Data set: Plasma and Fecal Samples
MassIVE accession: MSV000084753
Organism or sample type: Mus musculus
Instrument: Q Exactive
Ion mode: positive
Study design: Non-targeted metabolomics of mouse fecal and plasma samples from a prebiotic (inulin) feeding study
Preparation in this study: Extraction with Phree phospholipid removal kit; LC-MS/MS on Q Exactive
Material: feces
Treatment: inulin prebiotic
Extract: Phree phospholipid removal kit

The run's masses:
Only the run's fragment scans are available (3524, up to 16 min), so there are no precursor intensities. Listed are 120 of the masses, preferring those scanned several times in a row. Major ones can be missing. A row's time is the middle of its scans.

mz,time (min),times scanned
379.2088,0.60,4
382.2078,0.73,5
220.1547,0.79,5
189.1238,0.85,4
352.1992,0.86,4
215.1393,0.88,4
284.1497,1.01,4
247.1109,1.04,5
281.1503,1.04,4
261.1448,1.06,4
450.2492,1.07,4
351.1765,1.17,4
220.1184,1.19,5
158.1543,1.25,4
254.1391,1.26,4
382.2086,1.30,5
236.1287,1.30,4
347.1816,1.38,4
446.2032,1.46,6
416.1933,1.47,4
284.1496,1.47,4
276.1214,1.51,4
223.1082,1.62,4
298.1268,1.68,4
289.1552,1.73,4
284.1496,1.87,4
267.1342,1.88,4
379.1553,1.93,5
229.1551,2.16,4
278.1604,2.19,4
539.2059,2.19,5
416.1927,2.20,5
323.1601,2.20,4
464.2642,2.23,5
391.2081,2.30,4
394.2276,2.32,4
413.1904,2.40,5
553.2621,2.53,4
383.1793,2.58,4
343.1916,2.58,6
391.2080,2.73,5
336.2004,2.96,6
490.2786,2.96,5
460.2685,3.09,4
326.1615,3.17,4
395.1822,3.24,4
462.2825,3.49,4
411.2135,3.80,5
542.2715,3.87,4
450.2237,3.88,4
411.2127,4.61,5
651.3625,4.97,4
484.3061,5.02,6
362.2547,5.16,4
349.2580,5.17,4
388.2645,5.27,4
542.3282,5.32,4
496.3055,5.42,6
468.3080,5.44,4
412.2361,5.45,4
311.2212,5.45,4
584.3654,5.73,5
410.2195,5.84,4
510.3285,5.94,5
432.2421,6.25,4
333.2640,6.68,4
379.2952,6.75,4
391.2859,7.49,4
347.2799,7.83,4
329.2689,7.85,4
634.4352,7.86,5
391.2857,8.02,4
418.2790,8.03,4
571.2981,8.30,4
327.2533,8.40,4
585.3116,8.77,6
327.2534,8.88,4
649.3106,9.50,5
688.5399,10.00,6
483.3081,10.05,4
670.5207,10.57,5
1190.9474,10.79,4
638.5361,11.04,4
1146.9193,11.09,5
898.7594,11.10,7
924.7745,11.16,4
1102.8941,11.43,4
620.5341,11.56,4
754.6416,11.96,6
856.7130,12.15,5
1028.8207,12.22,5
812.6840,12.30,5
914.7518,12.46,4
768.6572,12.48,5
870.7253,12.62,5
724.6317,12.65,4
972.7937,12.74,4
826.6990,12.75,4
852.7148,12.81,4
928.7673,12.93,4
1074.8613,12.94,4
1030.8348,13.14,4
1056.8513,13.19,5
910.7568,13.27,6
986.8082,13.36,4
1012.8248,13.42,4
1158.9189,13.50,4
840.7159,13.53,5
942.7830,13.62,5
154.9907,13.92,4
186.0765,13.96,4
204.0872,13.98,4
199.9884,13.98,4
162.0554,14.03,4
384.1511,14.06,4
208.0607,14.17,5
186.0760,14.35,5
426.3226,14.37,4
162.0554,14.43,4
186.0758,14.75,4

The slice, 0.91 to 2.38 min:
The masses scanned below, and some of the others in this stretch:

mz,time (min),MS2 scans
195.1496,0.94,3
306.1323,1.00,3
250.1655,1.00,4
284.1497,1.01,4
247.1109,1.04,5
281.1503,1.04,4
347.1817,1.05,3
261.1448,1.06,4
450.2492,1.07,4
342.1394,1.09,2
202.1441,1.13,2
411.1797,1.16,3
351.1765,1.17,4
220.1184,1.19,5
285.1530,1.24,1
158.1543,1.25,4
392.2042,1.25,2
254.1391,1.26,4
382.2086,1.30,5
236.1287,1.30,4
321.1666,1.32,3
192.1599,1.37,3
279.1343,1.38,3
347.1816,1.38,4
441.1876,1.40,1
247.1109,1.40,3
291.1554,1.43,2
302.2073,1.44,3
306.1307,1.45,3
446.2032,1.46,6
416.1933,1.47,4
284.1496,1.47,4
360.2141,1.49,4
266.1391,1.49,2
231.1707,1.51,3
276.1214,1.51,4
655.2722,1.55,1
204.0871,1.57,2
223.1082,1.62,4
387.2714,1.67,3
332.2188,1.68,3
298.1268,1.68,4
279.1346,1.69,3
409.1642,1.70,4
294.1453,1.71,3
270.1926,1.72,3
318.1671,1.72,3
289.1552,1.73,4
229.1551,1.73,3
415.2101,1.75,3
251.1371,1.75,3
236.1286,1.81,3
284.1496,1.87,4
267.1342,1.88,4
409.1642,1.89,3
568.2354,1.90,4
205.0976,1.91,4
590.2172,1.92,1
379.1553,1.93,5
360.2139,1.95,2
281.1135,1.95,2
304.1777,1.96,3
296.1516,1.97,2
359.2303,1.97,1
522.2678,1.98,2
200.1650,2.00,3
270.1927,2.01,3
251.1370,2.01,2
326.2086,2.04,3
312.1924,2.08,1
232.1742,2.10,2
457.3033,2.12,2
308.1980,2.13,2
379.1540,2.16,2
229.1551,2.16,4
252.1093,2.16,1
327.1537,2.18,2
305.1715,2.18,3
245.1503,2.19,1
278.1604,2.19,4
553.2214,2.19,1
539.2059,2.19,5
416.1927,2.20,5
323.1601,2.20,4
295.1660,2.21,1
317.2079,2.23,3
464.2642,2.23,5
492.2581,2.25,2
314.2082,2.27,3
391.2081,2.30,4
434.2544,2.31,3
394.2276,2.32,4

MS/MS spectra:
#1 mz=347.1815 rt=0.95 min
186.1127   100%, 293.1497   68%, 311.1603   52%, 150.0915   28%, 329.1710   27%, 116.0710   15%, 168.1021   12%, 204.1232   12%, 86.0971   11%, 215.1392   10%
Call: Likely formula C15H26N2O7 ([M+H]+, ion C15H27N2O7+). Class: Carboxylic acids and derivatives.
Fragment ions: 86.0971: C5H12N+; 116.0710: C5H10NO2+; 150.0915: C9H12NO+; 168.1021: C9H14NO2+; 186.1127: C9H16NO3+; 204.1232: C9H18NO4+; 215.1392: C10H19N2O3+; 293.1497: C15H21N2O4+ loss of 3 H2O; 311.1603: C15H23N2O5+ loss of 2 H2O; 329.1710: C15H25N2O6+ loss of H2O

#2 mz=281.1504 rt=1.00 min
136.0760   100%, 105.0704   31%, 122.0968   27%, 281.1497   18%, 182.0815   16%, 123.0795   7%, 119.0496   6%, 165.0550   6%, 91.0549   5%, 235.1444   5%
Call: Ion formula C14H21N2O4+; adduct and structure open.
Fragment ions: 91.0549: C7H7+; 105.0704: C8H9+; 119.0496: C8H7O+; 122.0968: C8H12N+; 136.0760: C8H10NO+; 165.0550: C9H9O3+; 182.0815: C9H12NO3+ loss of C5H9NO; 235.1444: C13H19N2O2+ loss of CH2O2; 281.1497: C14H21N2O4+ precursor

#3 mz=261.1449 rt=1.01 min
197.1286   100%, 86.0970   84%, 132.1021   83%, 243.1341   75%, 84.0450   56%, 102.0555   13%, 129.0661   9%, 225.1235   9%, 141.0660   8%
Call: Likely formula C11H20N2O5 ([M+H]+, ion C11H21N2O5+). Class: Carboxylic acids and derivatives.
Fragment ions: 84.0450: C4H6NO+; 86.0970: C5H12N+; 102.0555: C4H8NO2+; 129.0661: C5H9N2O2+; 132.1021: C6H14NO2+; 141.0660: C6H9N2O2+; 197.1286: C10H17N2O2+ loss of CH2O2 + H2O; 225.1235: C11H17N2O3+ loss of 2 H2O; 243.1341: C11H19N2O4+ loss of H2O
Structure candidates for C11H20N2O5 [M+H]+, most likely first: Glu-Leu, CC(C)CC(NC(=O)C(N)CCC(=O)O)C(=O)O 50%; glutamylisoleucine, CCC(C)C(NC(=O)C(N)CCC(=O)O)C(=O)O 4%; none of these 46%

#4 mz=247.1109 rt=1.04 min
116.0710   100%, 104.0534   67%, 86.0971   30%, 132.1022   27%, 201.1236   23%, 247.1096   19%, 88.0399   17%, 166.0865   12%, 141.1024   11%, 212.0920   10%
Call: Ion formula C10H19N2O3S+; adduct and structure open. Class: Carboxylic acids and derivatives.
Fragment ions: 86.0971: C5H12N+; 88.0399: C3H6NO2+; 104.0534: C4H10NS+; 116.0710: C5H10NO2+; 132.1022: C6H14NO2+; 141.1024: C7H13N2O+; 166.0865: C9H12NO2+; 201.1236: C9H17N2O3+ loss of CH2S; 247.1096: C10H19N2O3S+ precursor

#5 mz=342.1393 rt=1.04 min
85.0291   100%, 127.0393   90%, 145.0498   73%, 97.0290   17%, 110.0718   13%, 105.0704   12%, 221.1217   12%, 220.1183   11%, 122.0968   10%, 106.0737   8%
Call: Likely formula C12H20O10 ([M+NH4]+, ion C12H24NO10+).
Fragment ions: 85.0291: C4H5O2+; 97.0290: C5H5O2+; 105.0704: C8H9+; 127.0393: C6H7O3+; 145.0498: C6H9O4+; 220.1183: C9H18NO5+
Structure candidates for C12H20O10 [M+NH4]+, most likely first: bis-fructose 2',1:2,1'-dianhydride, OCC1OC2(COC3(CO2)OC(CO)C(O)C3O)C(O)C1O 11%; OCC1OC(O)C(O)C(O)C1OC1OC2COC(C2O)C1O 10%; OCC1OC2OCC3(OCC(O)C(O)C3O)OC2C(O)C1O 10%; OCC1OC2OC3C(OC(CO)C(O)C3O)OC2C(O)C1O 10%; OCC1OC2OCC3(OC(CO)C(O)C3O)OC2C(O)C1O 9%; none of these 50%

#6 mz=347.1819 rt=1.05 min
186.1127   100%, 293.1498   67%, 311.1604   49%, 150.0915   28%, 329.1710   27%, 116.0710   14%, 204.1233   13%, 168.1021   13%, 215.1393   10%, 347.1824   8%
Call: Likely formula C15H26N2O7 ([M+H]+, ion C15H27N2O7+). Class: Carboxylic acids and derivatives.
Fragment ions: 116.0710: C5H10NO2+; 150.0915: C9H12NO+; 168.1021: C9H14NO2+; 186.1127: C9H16NO3+; 204.1233: C9H18NO4+; 215.1393: C10H19N2O3+; 293.1498: C15H21N2O4+ loss of 3 H2O; 311.1604: C15H23N2O5+ loss of 2 H2O; 329.1710: C15H25N2O6+ loss of H2O; 347.1824: C15H27N2O7+ precursor

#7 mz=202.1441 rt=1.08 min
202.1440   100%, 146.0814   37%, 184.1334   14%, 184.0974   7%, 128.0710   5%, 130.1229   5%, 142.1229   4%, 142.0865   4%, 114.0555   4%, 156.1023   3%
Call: Ion formula C10H20NO3+; adduct and structure open.
Fragment ions: 114.0555: C5H8NO2+ loss of C5H12O; 128.0710: C6H10NO2+ loss of C4H10O; 130.1229: C7H16NO+ loss of C3H4O2; 142.0865: C7H12NO2+ loss of C3H8O; 142.1229: C8H16NO+ loss of C2H4O2; 146.0814: C6H12NO3+ loss of C4H8; 156.1023: C8H14NO2+ loss of C2H6O; 184.1334: C10H18NO2+ loss of H2O; 202.1440: C10H20NO3+ precursor

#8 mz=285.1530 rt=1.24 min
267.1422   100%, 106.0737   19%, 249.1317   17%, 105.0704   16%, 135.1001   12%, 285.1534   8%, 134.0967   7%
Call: Ion formula C14H22NO5+; adduct and structure open. The selected precursor is its M+1 isotope peak.

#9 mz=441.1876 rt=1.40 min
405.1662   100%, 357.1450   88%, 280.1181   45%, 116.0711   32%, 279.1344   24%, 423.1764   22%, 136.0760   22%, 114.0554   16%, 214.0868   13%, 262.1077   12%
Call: Likely formula C20H28N2O9 ([M+H]+, ion C20H29N2O9+).
Fragment ions: 114.0554: C5H8NO2+; 116.0711: C5H10NO2+; 136.0760: C8H10NO+; 214.0868: C13H12NO2+; 262.1077: C14H16NO4+; 279.1344: C14H19N2O4+; 280.1181: C14H18NO5+; 357.1450: C19H21N2O5+; 405.1662: C20H25N2O7+ loss of 2 H2O; 423.1764: C20H27N2O8+ loss of H2O
Structure candidates for C20H28N2O9 [M+H]+, most likely first: O=C(CNC(Cc1ccc(O)cc1)C(=O)N1CCCC1C(=O)O)C(O)C(O)C(O)CO (in silico) 9%; O=C(O)C1CCCN1C(=O)C(Cc1ccc(O)cc1)NCC1(O)OC(CO)C(O)C1O (in silico) 5%; none of these 86%

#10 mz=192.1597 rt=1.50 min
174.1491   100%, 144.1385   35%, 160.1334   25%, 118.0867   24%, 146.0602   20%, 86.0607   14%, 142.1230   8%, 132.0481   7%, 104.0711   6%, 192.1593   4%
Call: Likely formula C9H21NO3 ([M+H]+, ion C9H22NO3+).
Fragment ions: 86.0607: C4H8NO+; 104.0711: C4H10NO2+ loss of C5H12O; 118.0867: C5H12NO2+ loss of C4H10O; 142.1230: C8H16NO+; 144.1385: C8H18NO+ loss of CH4O2; 160.1334: C8H18NO2+ loss of CH4O; 174.1491: C9H20NO2+ loss of H2O; 192.1593: C9H22NO3+ precursor
Structure candidates for C9H21NO3 [M+H]+, most likely first: 2-(hydroxymethyl)-2-(3-methylbutylamino)propane-1,3-diol, CC(C)CCNC(CO)(CO)CO 24%; 2-(hydroxymethyl)-2-(pentan-2-ylamino)propane-1,3-diol, CCCC(C)NC(CO)(CO)CO 19%; 2-(hydroxymethyl)-2-(2-methylbutylamino)propane-1,3-diol, CCC(C)CNC(CO)(CO)CO 9%; 4-(3-methylbutylamino)butane-1,2,3-triol, CC(C)CCNCC(O)C(O)CO 3%; none of these 45%

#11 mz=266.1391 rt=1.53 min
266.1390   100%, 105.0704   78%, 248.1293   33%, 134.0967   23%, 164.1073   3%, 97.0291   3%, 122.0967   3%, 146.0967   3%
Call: Ion formula C14H20NO4+; adduct and structure open.
Fragment ions: 105.0704: C8H9+; 134.0967: C9H12N+; 248.1293: C14H18NO3+ loss of H2O; 266.1390: C14H20NO4+ precursor

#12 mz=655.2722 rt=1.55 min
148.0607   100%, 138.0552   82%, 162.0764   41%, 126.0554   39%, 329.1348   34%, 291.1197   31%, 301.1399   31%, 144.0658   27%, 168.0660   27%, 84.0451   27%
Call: Likely formula C25H42N4O16 ([M+H]+, ion C25H43N4O16+).
Fragment ions: 84.0451: C4H6NO+; 126.0554: C6H8NO2+; 138.0552: C7H8NO2+; 144.0658: C6H10NO3+; 148.0607: C5H10NO4+; 162.0764: C6H12NO4+; 168.0660: C8H10NO3+; 291.1197: C11H19N2O7+; 301.1399: C13H21N2O6+; 329.1348: C14H21N2O7+

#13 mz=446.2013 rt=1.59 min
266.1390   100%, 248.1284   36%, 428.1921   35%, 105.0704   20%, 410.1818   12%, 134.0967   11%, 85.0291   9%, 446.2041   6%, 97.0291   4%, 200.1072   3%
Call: Ion formula C20H32NO10+; adduct and structure open.
Fragment ions: 85.0291: C4H5O2+; 97.0291: C5H5O2+; 105.0704: C8H9+; 134.0967: C9H12N+; 248.1284: C14H18NO3+; 266.1390: C14H20NO4+; 410.1818: C20H28NO8+ loss of 2 H2O; 428.1921: C20H30NO9+ loss of H2O; 446.2041: C20H32NO10+ precursor

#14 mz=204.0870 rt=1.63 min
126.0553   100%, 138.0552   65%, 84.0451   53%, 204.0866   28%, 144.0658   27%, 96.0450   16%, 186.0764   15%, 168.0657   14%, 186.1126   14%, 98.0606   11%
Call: [M+H-H2O]+ of C8H15NO6; probably N-acetylglucosamine, CC(=O)NC1C(O)OC(CO)C(O)C1O or a near isomer.
Fragment ions: 84.0451: C4H6NO+; 96.0450: C5H6NO+; 98.0606: C5H8NO+; 126.0553: C6H8NO2+ loss of C2H6O3; 138.0552: C7H8NO2+; 144.0658: C6H10NO3+ loss of C2H4O2; 168.0657: C8H10NO3+ loss of 2 H2O; 186.0764: C8H12NO4+ loss of H2O; 204.0866: C8H14NO5+ precursor
Structure candidates for C8H15NO6 [M+H-H2O]+, most likely first: N-acetylglucosamine, CC(=O)NC1C(O)OC(CO)C(O)C1O 22%; N-Acetyl-D-Mannosamine, CC(=O)NC(C=O)C(O)C(O)C(O)CO 5%; none of these 73%

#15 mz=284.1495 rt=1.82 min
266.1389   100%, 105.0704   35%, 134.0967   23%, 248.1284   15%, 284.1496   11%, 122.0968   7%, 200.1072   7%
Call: Likely formula C14H21NO5 ([M+H]+, ion C14H22NO5+).
Fragment ions: 105.0704: C8H9+; 122.0968: C8H12N+; 134.0967: C9H12N+; 200.1072: C13H14NO+; 248.1284: C14H18NO3+ loss of 2 H2O; 266.1389: C14H20NO4+ loss of H2O; 284.1496: C14H22NO5+ precursor

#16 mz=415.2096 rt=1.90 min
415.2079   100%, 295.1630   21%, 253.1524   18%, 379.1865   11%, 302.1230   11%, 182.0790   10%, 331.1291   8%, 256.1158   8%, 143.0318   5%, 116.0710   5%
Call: Fragments with one fitting formula: 116.0710 C5H10NO2+. Tentative formulas, best first: C19H31N2O8+ 0.11. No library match.

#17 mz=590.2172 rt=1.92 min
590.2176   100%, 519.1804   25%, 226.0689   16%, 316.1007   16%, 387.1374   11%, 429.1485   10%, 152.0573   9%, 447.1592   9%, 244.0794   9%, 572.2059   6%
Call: Tentative composition C22H37N3NaO14+.
Fragment ions: 226.0689: C8H13NNaO5+; 387.1374: C14H24N2NaO9+; 429.1485: C16H26N2NaO10+; 447.1592: C16H28N2NaO11+; 519.1804: C19H32N2NaO13+ loss of C3H5NO; 572.2059: C22H35N3NaO13+ loss of H2O; 590.2176: C22H37N3NaO14+ precursor
Structure candidates for C22H37N3O14 [M+Na]+, most likely first: CC(=O)NC(CO)C(C=O)OC1OC(CO)C(OC2OC(CO)C(O)C(O)C2NC(C)=O)C(O)C1NC(C)=O 32%; (NAG)(NAM)-A, CC(=O)NC1C(OC2C(CO)OC(O)C(NC(C)=O)C2OC(C)C(=O)NC(C)C(=O)O)OC(CO)C(O)C1O 11%; CC(=O)NC(C(=O)O)C(C)OC1OC(COC2OC(CO)C(O)C(O)C2NC(C)=O)C(O)C(O)C1NC(C)=O 10%; none of these 47%

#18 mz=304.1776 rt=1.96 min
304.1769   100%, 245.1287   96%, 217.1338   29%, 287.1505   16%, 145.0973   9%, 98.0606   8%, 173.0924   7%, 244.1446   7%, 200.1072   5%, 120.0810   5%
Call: [M+H]+ of C15H21N5O2; probably N=C(N)NCCCC1NC(=O)C(Cc2ccccc2)NC1=O or a near isomer. Class: Carboxylic acids and derivatives.
Fragment ions: 98.0606: C5H8NO+; 120.0810: C8H10N+; 145.0973: C6H13N2O2+; 200.1072: C13H14NO+; 217.1338: C13H17N2O+ loss of C2H5N3O; 244.1446: C14H18N3O+ loss of CH4N2O; 245.1287: C14H17N2O2+ loss of CH5N3; 287.1505: C15H19N4O2+ loss of NH3; 304.1769: C15H22N5O2+ precursor

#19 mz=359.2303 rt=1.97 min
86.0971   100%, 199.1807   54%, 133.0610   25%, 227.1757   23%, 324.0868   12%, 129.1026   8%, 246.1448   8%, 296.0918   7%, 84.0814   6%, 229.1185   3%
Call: Tentatively Ile-Leu-Asn, CCC(C)C(N)C(=O)NC(CC(C)C)C(=O)NC(CC(N)=O)C(=O)O or a related isomer (C16H30N4O5, [M+H]+).
Fragment ions: 84.0814: C5H10N+; 86.0971: C5H12N+; 129.1026: C6H13N2O+; 133.0610: C4H9N2O3+; 199.1807: C11H23N2O+; 227.1757: C12H23N2O2+; 246.1448: C10H20N3O4+
Structure candidates for C16H30N4O5 [M+H]+, most likely first: Ile-Leu-Asn, CCC(C)C(N)C(=O)NC(CC(C)C)C(=O)NC(CC(N)=O)C(=O)O 11%; Leu-Leu-Asn, CC(C)CC(N)C(=O)NC(CC(C)C)C(=O)NC(CC(N)=O)C(=O)O 6%; Leu-Ile-Asn, CCC(C)C(NC(=O)C(N)CC(C)C)C(=O)NC(CC(N)=O)C(=O)O 5%; Ile-Ile-Asn, CCC(C)C(N)C(=O)NC(C(=O)NC(CC(N)=O)C(=O)O)C(C)CC 5%; none of these 73%

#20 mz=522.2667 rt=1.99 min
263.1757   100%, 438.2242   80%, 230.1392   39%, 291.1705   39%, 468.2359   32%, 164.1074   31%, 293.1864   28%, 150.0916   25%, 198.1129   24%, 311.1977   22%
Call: Losses from the precursor: 3 H2O to 468.2359. No formula scored well. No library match.

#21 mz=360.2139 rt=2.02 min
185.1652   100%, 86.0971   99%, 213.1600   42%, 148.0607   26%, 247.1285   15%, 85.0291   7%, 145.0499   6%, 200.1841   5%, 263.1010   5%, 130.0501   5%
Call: Likely formula C16H29N3O6 ([M+H]+, ion C16H30N3O6+).
Fragment ions: 85.0291: C4H5O2+; 86.0971: C5H12N+; 130.0501: C5H8NO3+; 145.0499: C6H9O4+; 148.0607: C5H10NO4+; 185.1652: C10H21N2O+; 213.1600: C11H21N2O2+; 247.1285: C10H19N2O5+
Structure candidates for C16H29N3O6 [M+H]+, most likely first: Leu-Val-Glu, CC(C)CC(N)C(=O)NC(C(=O)NC(CCC(=O)O)C(=O)O)C(C)C 18%; Ile-Val-Glu, CCC(C)C(N)C(=O)NC(C(=O)NC(CCC(=O)O)C(=O)O)C(C)C 9%; Val-Leu-Glu, CC(C)CC(NC(=O)C(N)C(C)C)C(=O)NC(CCC(=O)O)C(=O)O 4%; none of these 69%

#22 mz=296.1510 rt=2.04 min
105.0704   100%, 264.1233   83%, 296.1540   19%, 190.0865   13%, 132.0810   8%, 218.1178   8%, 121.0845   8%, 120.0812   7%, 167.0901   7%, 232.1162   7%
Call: Fragments with one fitting formula: 132.0810 C9H10N+, 120.0812 C8H10N+, 105.0704 C8H9+. Tentative formulas, best first: C15H22NO5+ 0.27. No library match.

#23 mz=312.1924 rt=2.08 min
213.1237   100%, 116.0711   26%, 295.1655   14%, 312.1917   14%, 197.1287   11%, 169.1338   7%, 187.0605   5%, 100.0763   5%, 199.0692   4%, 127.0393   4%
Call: [M+H]+ of C15H25N3O4; probably Val-pro-pro, CC(C)C(N)C(=O)N1CCCC1C(=O)N1CCCC1C(=O)O or a near isomer.
Fragment ions: 100.0763: C5H10NO+; 116.0711: C5H10NO2+; 169.1338: C9H17N2O+; 197.1287: C10H17N2O2+; 213.1237: C10H17N2O3+ loss of C5H9NO; 295.1655: C15H23N2O4+ loss of NH3; 312.1917: C15H26N3O4+ precursor
Structure candidates for C15H25N3O4 [M+H]+, most likely first: Val-pro-pro, CC(C)C(N)C(=O)N1CCCC1C(=O)N1CCCC1C(=O)O 43%; none of these 57%

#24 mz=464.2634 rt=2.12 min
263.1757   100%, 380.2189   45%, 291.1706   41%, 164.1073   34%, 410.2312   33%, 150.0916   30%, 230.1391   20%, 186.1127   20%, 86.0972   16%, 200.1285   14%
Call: Losses from the precursor: 3 H2O to 410.2312. Fragments with one fitting formula: 86.0972 C5H12N+. Possible markers: 86.0972 (leucine or isoleucine immonium). No formula scored well. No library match.

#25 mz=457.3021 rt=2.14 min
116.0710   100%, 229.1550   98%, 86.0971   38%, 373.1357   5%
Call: Ion formula C22H41N4O6+; adduct and structure open.
Fragment ions: 86.0971: C5H12N+; 116.0710: C5H10NO2+; 229.1550: C11H21N2O3+

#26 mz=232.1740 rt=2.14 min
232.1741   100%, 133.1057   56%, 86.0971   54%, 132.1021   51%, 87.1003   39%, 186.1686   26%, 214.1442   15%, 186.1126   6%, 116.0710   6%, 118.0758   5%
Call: Likely formula C11H22N2O3 ([M+H]+, ion C11H23N2O3+). The selected precursor is its M+1 isotope peak.

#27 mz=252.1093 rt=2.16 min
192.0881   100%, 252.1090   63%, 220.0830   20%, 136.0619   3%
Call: Likely formula C10H13N5O3 ([M+H]+, ion C10H14N5O3+).
Fragment ions: 192.0881: C8H10N5O+ loss of C2H4O2; 220.0830: C9H10N5O2+ loss of CH4O; 252.1090: C10H14N5O3+ precursor
Structure candidates for C10H13N5O3 [M+H]+, most likely first: COC(=O)C(C)Nc1nc2c(cnn2C)c(=O)[nH]1 (in silico) 12%; none of these 88%

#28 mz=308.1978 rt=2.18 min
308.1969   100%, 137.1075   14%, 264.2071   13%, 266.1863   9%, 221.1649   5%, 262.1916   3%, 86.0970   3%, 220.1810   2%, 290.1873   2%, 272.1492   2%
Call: Likely formula C16H25N3O3 ([M+H]+, ion C16H26N3O3+). A better scan would help confirm this.
Fragment ions: 86.0970: C5H12N+; 137.1075: C8H13N2+; 220.1810: C13H22N3+ loss of C3H4O3; 221.1649: C13H21N2O+ loss of C3H5NO2; 262.1916: C15H24N3O+ loss of CH2O2; 264.2071: C15H26N3O+ loss of CO2; 266.1863: C14H24N3O2+ loss of C2H2O; 290.1873: C16H24N3O2+ loss of H2O; 308.1969: C16H26N3O3+ precursor
Structure candidates for C16H25N3O3 [M+H]+, most likely first: CC(=O)NC(CCCCNCCCc1cccnc1)C(=O)O (in silico) 12%; CC(=O)NC(CCCCN=c1cc(C)n(C)c(C)c1)C(=O)O (in silico) 3%; none of these 85%

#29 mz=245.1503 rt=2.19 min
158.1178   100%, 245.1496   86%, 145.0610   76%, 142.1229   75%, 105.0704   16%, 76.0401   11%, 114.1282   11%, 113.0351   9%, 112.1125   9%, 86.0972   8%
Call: Likely formula C11H20N2O4 ([M+H]+, ion C11H21N2O4+).
Fragment ions: 76.0401: C2H6NO2+; 86.0972: C5H12N+; 105.0704: C8H9+; 112.1125: C7H14N+; 113.0351: C4H5N2O2+; 114.1282: C7H16N+; 142.1229: C8H16NO+; 145.0610: C5H9N2O3+; 158.1178: C8H16NO2+ loss of C3H5NO2; 245.1496: C11H21N2O4+ precursor

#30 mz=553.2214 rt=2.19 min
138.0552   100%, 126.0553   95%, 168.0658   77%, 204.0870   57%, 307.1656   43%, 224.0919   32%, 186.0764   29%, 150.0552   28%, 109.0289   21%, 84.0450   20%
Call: Likely formula C22H36N2O14 ([M+H]+, ion C22H37N2O14+).
Fragment ions: 84.0450: C4H6NO+; 109.0289: C6H5O2+; 126.0553: C6H8NO2+; 138.0552: C7H8NO2+; 150.0552: C8H8NO2+; 168.0658: C8H10NO3+; 186.0764: C8H12NO4+; 204.0870: C8H14NO5+; 224.0919: C11H14NO4+; 307.1656: C16H23N2O4+
Structure candidates for C22H36N2O14 [M+H]+, most likely first: COC(=O)C(C)OC1C(NC(C)=O)C(O)OC(COC(C)=O)C1OC1OC(CO)C(O)C(O)C1NC(C)=O (in silico) 15%; none of these 85%

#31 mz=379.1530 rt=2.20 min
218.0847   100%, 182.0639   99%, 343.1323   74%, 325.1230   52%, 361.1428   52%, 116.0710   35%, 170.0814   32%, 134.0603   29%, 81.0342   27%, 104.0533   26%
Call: Losses from the precursor: H2O to 361.1428, 2 H2O to 343.1323, 3 H2O to 325.1230. Tentative formulas, best first: C15H27N2O7S+ 0.51. If right, neutral C15H26N2O7S, [M+H]+. Under C15H27N2O7S+: fragment formulas: 361.1428 C15H25N2O6S+, 343.1323 C15H23N2O5S+, 325.1230 C15H21N2O4S+, 218.0847 C9H16NO3S+, 182.0639 C9H12NOS+, 170.0814 C8H12NO3+, 134.0603 C8H8NO+, 116.0710 C5H10NO2+, 104.0533 C4H10NS+, 81.0342 C5H5O+. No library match.

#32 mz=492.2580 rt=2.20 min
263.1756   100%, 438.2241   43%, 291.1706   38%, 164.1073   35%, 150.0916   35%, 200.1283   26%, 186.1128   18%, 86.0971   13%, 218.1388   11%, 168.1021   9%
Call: Fragments with one fitting formula: 86.0971 C5H12N+. No formula scored well. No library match.

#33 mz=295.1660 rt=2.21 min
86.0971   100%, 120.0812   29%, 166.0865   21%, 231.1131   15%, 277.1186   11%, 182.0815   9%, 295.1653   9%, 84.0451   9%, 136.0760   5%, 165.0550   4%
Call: Ion formula C15H23N2O4+; adduct and structure open.
Fragment ions: 84.0451: C4H6NO+; 86.0971: C5H12N+; 120.0812: C8H10N+; 136.0760: C8H10NO+; 166.0865: C9H12NO2+; 182.0815: C9H12NO3+; 231.1131: C13H15N2O2+; 295.1653: C15H23N2O4+ precursor

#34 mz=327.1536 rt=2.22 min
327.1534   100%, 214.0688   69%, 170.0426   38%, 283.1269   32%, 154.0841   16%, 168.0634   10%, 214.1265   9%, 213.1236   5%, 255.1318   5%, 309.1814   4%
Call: Likely formula C13H24N2O6 ([M+Na]+, ion C13H24N2NaO6+).
Fragment ions: 154.0841: C6H13NNaO2+; 168.0634: C6H11NNaO3+; 170.0426: C5H9NNaO4+; 213.1236: C10H17N2O3+; 214.0688: C7H13NNaO5+; 255.1318: C10H20N2NaO4+ loss of C3H4O2; 283.1269: C11H20N2NaO5+ loss of C2H4O; 327.1534: C13H24N2NaO6+ precursor

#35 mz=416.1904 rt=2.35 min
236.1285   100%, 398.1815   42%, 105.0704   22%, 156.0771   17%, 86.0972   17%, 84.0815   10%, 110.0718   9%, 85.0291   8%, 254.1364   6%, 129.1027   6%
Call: Tentative composition C19H30NO9+.
Fragment ions: 84.0815: C5H10N+; 85.0291: C4H5O2+; 86.0972: C5H12N+; 105.0704: C8H9+; 236.1285: C13H18NO3+; 398.1815: C19H28NO8+ loss of H2O

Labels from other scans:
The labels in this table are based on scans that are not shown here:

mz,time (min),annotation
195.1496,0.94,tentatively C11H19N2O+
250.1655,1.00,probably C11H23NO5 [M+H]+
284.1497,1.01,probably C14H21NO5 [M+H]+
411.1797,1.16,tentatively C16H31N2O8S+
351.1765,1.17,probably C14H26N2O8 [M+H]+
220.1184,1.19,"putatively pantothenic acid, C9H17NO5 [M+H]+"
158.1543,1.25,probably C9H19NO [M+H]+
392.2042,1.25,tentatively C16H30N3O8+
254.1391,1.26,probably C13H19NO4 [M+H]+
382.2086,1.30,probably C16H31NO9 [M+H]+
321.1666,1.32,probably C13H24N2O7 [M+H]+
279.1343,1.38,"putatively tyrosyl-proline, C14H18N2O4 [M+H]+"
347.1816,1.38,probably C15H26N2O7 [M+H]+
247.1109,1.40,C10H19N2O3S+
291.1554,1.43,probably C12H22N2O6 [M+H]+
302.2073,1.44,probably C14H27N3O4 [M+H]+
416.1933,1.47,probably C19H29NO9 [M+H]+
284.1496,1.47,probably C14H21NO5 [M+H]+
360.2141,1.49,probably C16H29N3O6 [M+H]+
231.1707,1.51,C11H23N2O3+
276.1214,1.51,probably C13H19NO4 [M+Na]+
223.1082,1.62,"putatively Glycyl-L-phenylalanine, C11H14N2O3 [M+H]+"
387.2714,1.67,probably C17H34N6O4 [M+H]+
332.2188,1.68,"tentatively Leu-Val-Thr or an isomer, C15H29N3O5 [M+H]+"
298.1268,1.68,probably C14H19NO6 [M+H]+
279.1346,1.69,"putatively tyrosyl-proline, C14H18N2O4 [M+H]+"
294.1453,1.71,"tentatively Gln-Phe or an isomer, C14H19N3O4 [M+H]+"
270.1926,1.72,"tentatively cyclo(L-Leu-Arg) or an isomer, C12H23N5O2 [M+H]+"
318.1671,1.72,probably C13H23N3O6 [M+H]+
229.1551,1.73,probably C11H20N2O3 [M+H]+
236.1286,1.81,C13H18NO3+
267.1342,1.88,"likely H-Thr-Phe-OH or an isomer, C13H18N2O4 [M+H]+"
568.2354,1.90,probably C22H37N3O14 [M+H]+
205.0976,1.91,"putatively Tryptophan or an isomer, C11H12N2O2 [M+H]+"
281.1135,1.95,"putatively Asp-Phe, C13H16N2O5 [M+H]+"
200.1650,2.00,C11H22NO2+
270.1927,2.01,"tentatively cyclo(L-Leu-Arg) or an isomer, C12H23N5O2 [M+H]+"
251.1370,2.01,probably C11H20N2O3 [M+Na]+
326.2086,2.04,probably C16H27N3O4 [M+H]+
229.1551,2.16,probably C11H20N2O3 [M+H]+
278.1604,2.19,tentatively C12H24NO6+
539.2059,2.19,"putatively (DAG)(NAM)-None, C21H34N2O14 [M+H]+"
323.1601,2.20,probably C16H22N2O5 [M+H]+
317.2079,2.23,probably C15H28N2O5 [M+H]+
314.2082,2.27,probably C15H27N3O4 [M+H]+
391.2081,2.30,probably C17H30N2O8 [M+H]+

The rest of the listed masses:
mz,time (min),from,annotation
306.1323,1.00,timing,probably [M+Na]+ of the molecule that gives 284.1497 (C14H21NO5)
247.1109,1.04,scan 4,C10H19N2O3S+
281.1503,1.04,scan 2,C14H21N2O4+
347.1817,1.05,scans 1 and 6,probably C15H26N2O7 [M+H]+
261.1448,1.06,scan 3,probably C11H20N2O5 [M+H]+
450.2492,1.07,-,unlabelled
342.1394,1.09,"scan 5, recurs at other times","probably C12H20O10 [M+NH4]+ (perhaps background, or a peak's tail)"
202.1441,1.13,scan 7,C10H20NO3+
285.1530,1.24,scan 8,perhaps an isotope peak of C14H22NO5+
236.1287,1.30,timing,probably [M+H-H2O]+ of the molecule that gives 254.1391 (C13H19NO4)
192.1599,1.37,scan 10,probably C9H21NO3 [M+H]+
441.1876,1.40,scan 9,probably C20H28N2O9 [M+H]+
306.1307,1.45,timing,probably [M+Na]+ of the molecule that gives 284.1496 (C14H21NO5)
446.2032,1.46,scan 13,C20H32NO10+
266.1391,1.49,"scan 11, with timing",probably [M+H-H2O]+ of the molecule that gives 284.1496 (C14H21NO5)
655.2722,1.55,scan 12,probably C25H42N4O16 [M+H]+
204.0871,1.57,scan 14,"likely N-acetylglucosamine or an isomer, C8H15NO6 [M+H-H2O]+"
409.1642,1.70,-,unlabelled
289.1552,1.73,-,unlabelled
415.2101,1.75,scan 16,unlabelled
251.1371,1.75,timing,probably [M+Na]+ of the molecule that gives 229.1551 (C11H20N2O3)
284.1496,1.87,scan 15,probably C14H21NO5 [M+H]+
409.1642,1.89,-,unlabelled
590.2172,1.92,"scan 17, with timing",probably [M+Na]+ of the molecule that gives 568.2354 (C22H37N3O14)
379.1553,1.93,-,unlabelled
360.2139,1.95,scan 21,probably C16H29N3O6 [M+H]+
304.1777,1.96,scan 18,"likely N=C(N)NCCCC1NC(=O)C(Cc2ccccc2)NC1=O or an isomer, C15H21N5O2 [M+H]+"
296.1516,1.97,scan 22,unlabelled
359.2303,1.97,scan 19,"tentatively Ile-Leu-Asn or an isomer, C16H30N4O5 [M+H]+"
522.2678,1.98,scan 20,unlabelled
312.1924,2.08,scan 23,"likely Val-pro-pro or an isomer, C15H25N3O4 [M+H]+"
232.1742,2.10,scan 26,perhaps an isotope peak of C11H23N2O3+
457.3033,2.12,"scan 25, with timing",probably [2M+H]+ of the molecule that gives 229.1551 (C11H20N2O3)
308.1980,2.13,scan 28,probably C16H25N3O3 [M+H]+
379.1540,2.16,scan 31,unlabelled
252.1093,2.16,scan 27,probably C10H13N5O3 [M+H]+
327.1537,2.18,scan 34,probably C13H24N2O6 [M+Na]+
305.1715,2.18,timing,probably [M+H]+ of the molecule that gives 327.1537 (C13H24N2O6)
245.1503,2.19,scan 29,probably C11H20N2O4 [M+H]+
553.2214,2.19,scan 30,probably C22H36N2O14 [M+H]+
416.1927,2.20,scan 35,tentatively C19H30NO9+
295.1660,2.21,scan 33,C15H23N2O4+
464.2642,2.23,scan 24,unlabelled
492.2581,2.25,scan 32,unlabelled
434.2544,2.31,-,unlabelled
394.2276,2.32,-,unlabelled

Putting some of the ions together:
- At 1.01 min, 2 masses probably come from one molecule, C14H21NO5: 284.1497 [M+H]+ and 306.1323 [M+Na]+.
- At 1.26 min, 2 masses probably come from one molecule, C13H19NO4: 254.1391 [M+H]+ and 236.1287 [M+H-H2O]+.
- At 1.47 min, 3 masses probably come from one molecule, C14H21NO5: 284.1496 [M+H]+, 306.1307 [M+Na]+ and 266.1391 [M+H-H2O]+.
- At 1.73 min, 2 masses probably come from one molecule, C11H20N2O3: 229.1551 [M+H]+ and 251.1371 [M+Na]+.
- At 1.90 min, 2 masses probably come from one molecule, C22H37N3O14: 568.2354 [M+H]+ and 590.2172 [M+Na]+.
- At 2.16 min, 2 masses probably come from one molecule, C11H20N2O3: 229.1551 [M+H]+ and 457.3033 [2M+H]+.
- At 2.18 min, 2 masses probably come from one molecule, C13H24N2O6: 327.1537 [M+Na]+ and 305.1715 [M+H]+.